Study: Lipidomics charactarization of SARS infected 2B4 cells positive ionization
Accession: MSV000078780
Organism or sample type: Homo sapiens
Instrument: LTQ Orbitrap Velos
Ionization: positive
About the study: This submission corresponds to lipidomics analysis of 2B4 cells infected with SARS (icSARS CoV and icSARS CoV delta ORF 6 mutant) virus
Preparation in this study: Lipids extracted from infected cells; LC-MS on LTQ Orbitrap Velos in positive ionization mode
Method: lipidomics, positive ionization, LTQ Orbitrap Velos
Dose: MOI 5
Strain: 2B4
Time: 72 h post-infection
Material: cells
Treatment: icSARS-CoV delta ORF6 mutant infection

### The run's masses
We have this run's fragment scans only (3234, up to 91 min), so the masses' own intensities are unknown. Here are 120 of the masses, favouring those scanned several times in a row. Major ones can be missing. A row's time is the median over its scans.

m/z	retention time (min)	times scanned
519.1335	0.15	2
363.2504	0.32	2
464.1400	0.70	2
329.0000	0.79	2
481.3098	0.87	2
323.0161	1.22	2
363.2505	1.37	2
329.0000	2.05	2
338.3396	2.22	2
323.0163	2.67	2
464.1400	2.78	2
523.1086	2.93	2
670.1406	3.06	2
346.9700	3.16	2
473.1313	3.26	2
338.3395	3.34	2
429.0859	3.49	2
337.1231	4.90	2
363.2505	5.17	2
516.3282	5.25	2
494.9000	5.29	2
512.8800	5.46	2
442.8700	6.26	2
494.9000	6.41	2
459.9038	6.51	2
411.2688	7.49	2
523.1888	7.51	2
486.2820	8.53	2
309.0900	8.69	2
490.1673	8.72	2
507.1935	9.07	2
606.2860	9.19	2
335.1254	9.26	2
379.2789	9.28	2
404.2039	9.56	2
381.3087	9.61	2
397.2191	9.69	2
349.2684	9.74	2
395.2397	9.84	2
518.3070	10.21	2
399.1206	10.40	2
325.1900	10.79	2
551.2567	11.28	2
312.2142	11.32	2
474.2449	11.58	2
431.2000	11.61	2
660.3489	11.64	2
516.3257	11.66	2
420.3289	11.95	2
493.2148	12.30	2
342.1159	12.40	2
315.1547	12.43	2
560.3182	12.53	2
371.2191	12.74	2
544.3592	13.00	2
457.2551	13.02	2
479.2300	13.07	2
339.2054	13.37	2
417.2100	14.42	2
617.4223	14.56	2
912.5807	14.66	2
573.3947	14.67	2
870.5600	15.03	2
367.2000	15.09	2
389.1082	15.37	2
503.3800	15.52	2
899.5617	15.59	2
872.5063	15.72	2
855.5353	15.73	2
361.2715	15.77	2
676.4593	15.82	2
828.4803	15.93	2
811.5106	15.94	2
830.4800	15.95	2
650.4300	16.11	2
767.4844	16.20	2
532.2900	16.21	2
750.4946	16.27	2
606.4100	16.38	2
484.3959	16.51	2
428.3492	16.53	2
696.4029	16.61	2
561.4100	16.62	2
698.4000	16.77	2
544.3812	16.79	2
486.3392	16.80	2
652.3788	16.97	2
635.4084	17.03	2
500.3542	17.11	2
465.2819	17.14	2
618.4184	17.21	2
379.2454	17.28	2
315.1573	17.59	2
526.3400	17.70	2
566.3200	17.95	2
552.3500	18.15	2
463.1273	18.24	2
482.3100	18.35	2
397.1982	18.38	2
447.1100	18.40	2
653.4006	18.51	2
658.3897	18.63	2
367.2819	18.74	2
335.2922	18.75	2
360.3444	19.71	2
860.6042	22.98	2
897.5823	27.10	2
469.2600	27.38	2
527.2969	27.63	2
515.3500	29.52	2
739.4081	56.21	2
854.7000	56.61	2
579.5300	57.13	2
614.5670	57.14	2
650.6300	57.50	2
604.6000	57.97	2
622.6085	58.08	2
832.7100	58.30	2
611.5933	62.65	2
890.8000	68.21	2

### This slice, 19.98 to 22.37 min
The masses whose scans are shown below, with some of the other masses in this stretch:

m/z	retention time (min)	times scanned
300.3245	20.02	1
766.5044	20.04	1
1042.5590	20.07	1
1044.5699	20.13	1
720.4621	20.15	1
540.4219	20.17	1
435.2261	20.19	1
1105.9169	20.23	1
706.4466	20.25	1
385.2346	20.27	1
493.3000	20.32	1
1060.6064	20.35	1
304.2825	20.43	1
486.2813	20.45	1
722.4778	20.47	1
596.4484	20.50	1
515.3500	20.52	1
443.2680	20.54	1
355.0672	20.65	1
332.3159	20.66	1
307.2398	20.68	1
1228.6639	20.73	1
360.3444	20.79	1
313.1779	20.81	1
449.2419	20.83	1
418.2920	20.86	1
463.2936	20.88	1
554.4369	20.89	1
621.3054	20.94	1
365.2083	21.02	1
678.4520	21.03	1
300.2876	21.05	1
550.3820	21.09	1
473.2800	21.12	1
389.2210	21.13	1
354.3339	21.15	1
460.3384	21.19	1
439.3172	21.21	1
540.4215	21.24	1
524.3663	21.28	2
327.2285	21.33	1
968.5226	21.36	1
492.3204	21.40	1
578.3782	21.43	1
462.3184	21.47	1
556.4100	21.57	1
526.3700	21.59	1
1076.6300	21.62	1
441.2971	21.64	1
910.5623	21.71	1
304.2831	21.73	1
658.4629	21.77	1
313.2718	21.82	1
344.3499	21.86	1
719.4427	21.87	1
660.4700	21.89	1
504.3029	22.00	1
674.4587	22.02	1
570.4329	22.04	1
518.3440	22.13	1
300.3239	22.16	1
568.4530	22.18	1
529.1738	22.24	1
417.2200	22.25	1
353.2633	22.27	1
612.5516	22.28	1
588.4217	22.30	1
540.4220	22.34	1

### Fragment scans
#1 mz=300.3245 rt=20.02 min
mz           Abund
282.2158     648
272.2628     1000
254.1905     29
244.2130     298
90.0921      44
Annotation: Ion formula C19H42NO+; adduct and structure open. This scan alone may not settle the call.

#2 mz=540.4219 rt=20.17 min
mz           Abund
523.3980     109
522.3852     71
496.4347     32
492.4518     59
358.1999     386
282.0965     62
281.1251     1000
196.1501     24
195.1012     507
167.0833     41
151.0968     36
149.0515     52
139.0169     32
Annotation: Ion formula probably C31H58NO6+. This scan alone may not settle the call.

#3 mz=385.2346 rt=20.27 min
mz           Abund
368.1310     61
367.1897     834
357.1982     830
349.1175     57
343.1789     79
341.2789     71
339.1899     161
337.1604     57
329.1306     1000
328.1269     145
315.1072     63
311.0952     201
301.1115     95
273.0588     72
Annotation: Ion formula probably C24H33O4+. This scan alone may not settle the call. Some main peaks are unassigned, so the spectrum may be mixed.

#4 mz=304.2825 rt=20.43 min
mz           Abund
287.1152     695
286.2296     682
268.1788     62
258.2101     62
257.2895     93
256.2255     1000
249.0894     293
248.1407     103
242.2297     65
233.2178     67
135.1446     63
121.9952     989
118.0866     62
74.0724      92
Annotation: Ion formula probably C17H38NO3+. This scan alone may not settle the call.

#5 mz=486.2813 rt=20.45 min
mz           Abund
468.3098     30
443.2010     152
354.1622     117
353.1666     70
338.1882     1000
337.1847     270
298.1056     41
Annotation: Ion formula probably C28H40NO6+. This scan alone may not settle the call. Confidence 0.71.
Annotated peaks:
298.1056 = C17H16NO4+
338.1882 = C25H24N+

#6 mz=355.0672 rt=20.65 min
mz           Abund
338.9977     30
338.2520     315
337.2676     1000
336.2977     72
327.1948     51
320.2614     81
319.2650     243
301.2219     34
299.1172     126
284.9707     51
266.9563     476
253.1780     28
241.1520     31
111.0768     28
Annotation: Likely siloxane background ion. This scan alone may not settle the call. Confidence 0.93.

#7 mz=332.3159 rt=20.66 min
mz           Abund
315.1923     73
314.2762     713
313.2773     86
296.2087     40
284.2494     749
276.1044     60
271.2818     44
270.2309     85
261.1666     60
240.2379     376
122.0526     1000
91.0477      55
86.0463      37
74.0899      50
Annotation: Ion formula probably C19H42NO3+. This scan alone may not settle the call.

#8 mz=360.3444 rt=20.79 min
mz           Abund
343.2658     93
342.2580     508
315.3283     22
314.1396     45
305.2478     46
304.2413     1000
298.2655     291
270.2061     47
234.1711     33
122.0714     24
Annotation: Ion formula probably C21H46NO3+. Some main peaks are unassigned, so the spectrum may be mixed.

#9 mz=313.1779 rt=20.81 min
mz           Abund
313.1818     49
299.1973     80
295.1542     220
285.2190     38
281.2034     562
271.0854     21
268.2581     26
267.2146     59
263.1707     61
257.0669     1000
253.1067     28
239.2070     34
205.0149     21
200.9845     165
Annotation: Ion formula probably C20H25O3+. This scan alone may not settle the call. Some main peaks are unassigned, so the spectrum may be mixed.

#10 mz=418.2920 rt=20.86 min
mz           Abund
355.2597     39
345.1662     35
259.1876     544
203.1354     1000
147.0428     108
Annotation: Ion formula probably C25H40NO4+. This scan alone may not settle the call. Some main peaks are unassigned, so the spectrum may be mixed.

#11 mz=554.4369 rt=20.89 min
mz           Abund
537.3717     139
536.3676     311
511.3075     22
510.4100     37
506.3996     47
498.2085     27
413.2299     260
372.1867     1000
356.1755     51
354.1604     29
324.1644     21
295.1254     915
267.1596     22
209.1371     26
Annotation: Ion formula probably C32H60NO6+. This scan alone may not settle the call. Some main peaks are unassigned, so the spectrum may be mixed.

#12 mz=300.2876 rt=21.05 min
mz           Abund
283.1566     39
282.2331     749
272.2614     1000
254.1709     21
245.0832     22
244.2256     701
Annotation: Ion formula C18H38NO2+; adduct and structure open. Some main peaks are unassigned, so the spectrum may be mixed.

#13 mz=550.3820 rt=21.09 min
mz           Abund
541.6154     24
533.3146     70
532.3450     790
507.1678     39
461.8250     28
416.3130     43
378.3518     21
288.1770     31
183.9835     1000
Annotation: Ion formula C28H57NO7P+; adduct and structure open. This scan alone may not settle the call. Some main peaks are unassigned, so the spectrum may be mixed.

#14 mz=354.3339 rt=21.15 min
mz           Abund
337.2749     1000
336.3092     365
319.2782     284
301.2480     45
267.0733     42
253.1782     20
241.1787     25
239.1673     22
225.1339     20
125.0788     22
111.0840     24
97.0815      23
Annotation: Ion formula probably C22H44NO2+. This scan alone may not settle the call. Some main peaks are unassigned, so the spectrum may be mixed.

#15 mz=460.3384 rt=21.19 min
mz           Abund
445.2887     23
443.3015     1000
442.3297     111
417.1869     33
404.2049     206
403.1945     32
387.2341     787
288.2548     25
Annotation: Ion formula probably C28H46NO4+. This scan alone may not settle the call.

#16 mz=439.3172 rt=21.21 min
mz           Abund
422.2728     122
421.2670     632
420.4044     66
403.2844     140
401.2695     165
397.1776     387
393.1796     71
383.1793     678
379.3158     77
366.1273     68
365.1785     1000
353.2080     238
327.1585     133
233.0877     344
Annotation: Ion formula probably C29H43O3+. This scan alone may not settle the call. Some main peaks are unassigned, so the spectrum may be mixed.

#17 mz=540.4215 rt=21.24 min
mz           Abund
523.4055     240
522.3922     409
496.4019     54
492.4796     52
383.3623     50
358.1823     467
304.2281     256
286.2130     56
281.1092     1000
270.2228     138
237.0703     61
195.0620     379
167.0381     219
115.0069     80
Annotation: Ion formula probably C31H58NO6+. This scan alone may not settle the call. Some main peaks are unassigned, so the spectrum may be mixed.

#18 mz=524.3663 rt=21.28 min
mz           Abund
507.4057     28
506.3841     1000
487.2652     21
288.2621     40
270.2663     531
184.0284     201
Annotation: Ion formula probably C26H55NO7P+. This scan alone may not settle the call. Some main peaks are unassigned, so the spectrum may be mixed.

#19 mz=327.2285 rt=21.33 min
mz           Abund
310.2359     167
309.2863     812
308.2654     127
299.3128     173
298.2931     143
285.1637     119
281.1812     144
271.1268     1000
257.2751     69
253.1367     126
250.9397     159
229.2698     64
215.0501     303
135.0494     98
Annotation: Ion formula probably C22H31O2+. This scan alone may not settle the call. Some main peaks are unassigned, so the spectrum may be mixed.

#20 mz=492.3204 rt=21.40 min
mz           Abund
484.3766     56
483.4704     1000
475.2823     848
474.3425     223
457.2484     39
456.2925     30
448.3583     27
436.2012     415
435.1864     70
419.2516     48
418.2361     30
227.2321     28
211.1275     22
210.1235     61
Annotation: Ion formula probably C28H47NO4P+. This ion alone may not settle the call. Some main peaks are unassigned, so the spectrum may be mixed.

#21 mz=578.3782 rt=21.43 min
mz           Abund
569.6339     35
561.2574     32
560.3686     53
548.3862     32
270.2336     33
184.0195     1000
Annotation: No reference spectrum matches. Candidate ion formulas, none certain: C29H57NO8P+ 0.49.

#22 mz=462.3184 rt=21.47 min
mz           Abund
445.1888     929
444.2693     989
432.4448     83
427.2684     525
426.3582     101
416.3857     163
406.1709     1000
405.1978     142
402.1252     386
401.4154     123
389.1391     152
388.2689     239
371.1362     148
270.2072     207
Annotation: Ion formula probably C27H44NO5+. This scan alone may not settle the call. Some main peaks are unassigned, so the spectrum may be mixed.

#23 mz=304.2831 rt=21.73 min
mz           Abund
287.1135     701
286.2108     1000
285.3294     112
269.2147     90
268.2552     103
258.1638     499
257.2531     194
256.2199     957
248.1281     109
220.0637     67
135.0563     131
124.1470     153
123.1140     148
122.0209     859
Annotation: Ion formula C17H38NO3+; adduct and structure open. This scan alone may not settle the call. Some main peaks are unassigned, so the spectrum may be mixed.

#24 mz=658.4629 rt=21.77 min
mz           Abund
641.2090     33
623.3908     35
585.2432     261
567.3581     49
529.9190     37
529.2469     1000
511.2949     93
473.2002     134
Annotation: Ion formula probably C39H64NO7+. This scan alone may not settle the call. Some main peaks are unassigned, so the spectrum may be mixed.

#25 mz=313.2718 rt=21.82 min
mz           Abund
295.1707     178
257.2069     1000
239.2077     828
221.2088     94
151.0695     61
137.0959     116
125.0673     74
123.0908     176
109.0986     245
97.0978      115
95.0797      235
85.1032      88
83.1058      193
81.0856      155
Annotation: Ion formula probably C19H37O3+. This scan alone may not settle the call. Some main peaks are unassigned, so the spectrum may be mixed.

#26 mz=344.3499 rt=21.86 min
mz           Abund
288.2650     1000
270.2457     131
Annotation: Ion formula probably C21H46NO2+. This scan alone may not settle the call. Some main peaks are unassigned, so the spectrum may be mixed.

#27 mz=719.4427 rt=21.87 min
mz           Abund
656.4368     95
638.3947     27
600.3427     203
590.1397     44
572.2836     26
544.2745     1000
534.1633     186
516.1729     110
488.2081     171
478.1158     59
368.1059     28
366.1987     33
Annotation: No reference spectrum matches. Formula: undetermined.

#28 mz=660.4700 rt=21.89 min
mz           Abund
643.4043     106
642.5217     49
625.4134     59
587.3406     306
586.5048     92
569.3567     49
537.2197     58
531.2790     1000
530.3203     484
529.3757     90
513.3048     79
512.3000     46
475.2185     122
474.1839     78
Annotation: Ion formula probably C39H64NO7+. The selected precursor is its M+2 isotope peak.

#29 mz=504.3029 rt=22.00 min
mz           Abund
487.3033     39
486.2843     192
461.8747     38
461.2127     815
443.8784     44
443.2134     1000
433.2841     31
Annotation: Ion formula probably C23H48NNaO7P+. This scan alone may not settle the call. Some main peaks are unassigned, so the spectrum may be mixed.

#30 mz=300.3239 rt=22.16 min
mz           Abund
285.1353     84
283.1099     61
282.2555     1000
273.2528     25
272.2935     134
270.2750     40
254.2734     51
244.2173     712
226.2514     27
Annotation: Ion formula probably C19H42NO+. This scan alone may not settle the call.

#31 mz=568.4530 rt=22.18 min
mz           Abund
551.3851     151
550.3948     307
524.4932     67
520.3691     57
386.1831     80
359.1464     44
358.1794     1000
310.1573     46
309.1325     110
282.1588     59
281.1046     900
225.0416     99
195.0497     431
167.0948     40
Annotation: Ion formula probably C33H62NO6+. This scan alone may not settle the call.

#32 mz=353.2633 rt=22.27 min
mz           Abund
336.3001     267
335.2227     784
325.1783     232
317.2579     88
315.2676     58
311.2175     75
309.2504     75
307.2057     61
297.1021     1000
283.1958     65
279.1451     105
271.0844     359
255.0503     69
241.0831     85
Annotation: Ion formula probably C19H38NaO4+. This ion alone may not settle the call. Some main peaks are unassigned, so the spectrum may be mixed.

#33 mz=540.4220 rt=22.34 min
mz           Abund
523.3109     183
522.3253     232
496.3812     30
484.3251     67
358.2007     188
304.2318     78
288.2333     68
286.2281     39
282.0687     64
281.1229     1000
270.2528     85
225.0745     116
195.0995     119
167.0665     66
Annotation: Ion formula probably C31H58NO6+. This scan alone may not settle the call. Some main peaks are unassigned, so the spectrum may be mixed.

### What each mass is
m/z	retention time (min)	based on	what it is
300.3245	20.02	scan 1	probably C19H42NO+
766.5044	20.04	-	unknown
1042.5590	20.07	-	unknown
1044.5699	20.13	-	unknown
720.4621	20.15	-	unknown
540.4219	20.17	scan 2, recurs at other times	tentatively C31H58NO6+ (perhaps background, or a peak's tail)
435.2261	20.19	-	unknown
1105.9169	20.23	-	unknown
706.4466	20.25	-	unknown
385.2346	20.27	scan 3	tentatively C24H33O4+ (the spectrum may be mixed)
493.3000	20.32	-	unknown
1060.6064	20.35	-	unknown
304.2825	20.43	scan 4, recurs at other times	tentatively C17H38NO3+ (perhaps background, or a peak's tail)
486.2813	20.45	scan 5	tentatively C28H40NO6+
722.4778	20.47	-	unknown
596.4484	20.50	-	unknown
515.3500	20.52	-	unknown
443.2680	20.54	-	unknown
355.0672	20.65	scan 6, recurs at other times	probably a siloxane background ion (perhaps background, or a peak's tail)
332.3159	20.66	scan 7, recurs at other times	tentatively C19H42NO3+ (perhaps background, or a peak's tail)
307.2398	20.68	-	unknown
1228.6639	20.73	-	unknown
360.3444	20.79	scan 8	tentatively C21H46NO3+ (the spectrum may be mixed)
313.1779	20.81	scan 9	tentatively C20H25O3+ (the spectrum may be mixed)
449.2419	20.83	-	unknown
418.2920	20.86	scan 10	tentatively C25H40NO4+ (the spectrum may be mixed)
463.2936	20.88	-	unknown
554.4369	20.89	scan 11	tentatively C32H60NO6+ (the spectrum may be mixed)
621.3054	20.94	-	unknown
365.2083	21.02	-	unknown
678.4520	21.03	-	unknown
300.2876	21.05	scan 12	probably C18H38NO2+ (the spectrum may be mixed)
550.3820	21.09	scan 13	probably C28H57NO7P+ (the spectrum may be mixed)
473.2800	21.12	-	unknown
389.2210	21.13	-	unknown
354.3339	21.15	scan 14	tentatively C22H44NO2+ (the spectrum may be mixed)
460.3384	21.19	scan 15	tentatively C28H46NO4+
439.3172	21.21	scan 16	tentatively C29H43O3+ (the spectrum may be mixed)
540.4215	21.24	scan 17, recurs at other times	tentatively C31H58NO6+ (the spectrum may be mixed) (perhaps background, or a peak's tail)
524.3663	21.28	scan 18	tentatively C26H55NO7P+ (the spectrum may be mixed)
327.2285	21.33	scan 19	tentatively C22H31O2+ (the spectrum may be mixed)
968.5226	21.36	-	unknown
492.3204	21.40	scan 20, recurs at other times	tentatively C28H47NO4P+ (the spectrum may be mixed) (perhaps background, or a peak's tail)
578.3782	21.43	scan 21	unknown
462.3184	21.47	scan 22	tentatively C27H44NO5+ (the spectrum may be mixed)
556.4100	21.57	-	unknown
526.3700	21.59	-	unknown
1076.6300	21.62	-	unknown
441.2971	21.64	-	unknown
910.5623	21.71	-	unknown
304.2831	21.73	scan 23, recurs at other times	probably C17H38NO3+ (the spectrum may be mixed) (perhaps background, or a peak's tail)
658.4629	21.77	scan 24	tentatively C39H64NO7+ (the spectrum may be mixed)
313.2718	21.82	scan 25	tentatively C19H37O3+ (the spectrum may be mixed)
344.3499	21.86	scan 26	tentatively C21H46NO2+ (the spectrum may be mixed)
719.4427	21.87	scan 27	unknown
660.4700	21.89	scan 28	perhaps an isotope peak of C39H64NO7+
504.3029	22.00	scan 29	tentatively C23H48NNaO7P+ (the spectrum may be mixed)
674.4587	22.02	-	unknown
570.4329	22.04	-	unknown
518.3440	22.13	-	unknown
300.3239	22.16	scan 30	tentatively C19H42NO+
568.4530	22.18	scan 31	tentatively C33H62NO6+
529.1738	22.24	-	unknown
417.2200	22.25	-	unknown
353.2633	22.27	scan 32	tentatively C19H38NaO4+ (the spectrum may be mixed)
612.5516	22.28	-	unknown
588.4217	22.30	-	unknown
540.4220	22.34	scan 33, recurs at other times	tentatively C31H58NO6+ (the spectrum may be mixed) (perhaps background, or a peak's tail)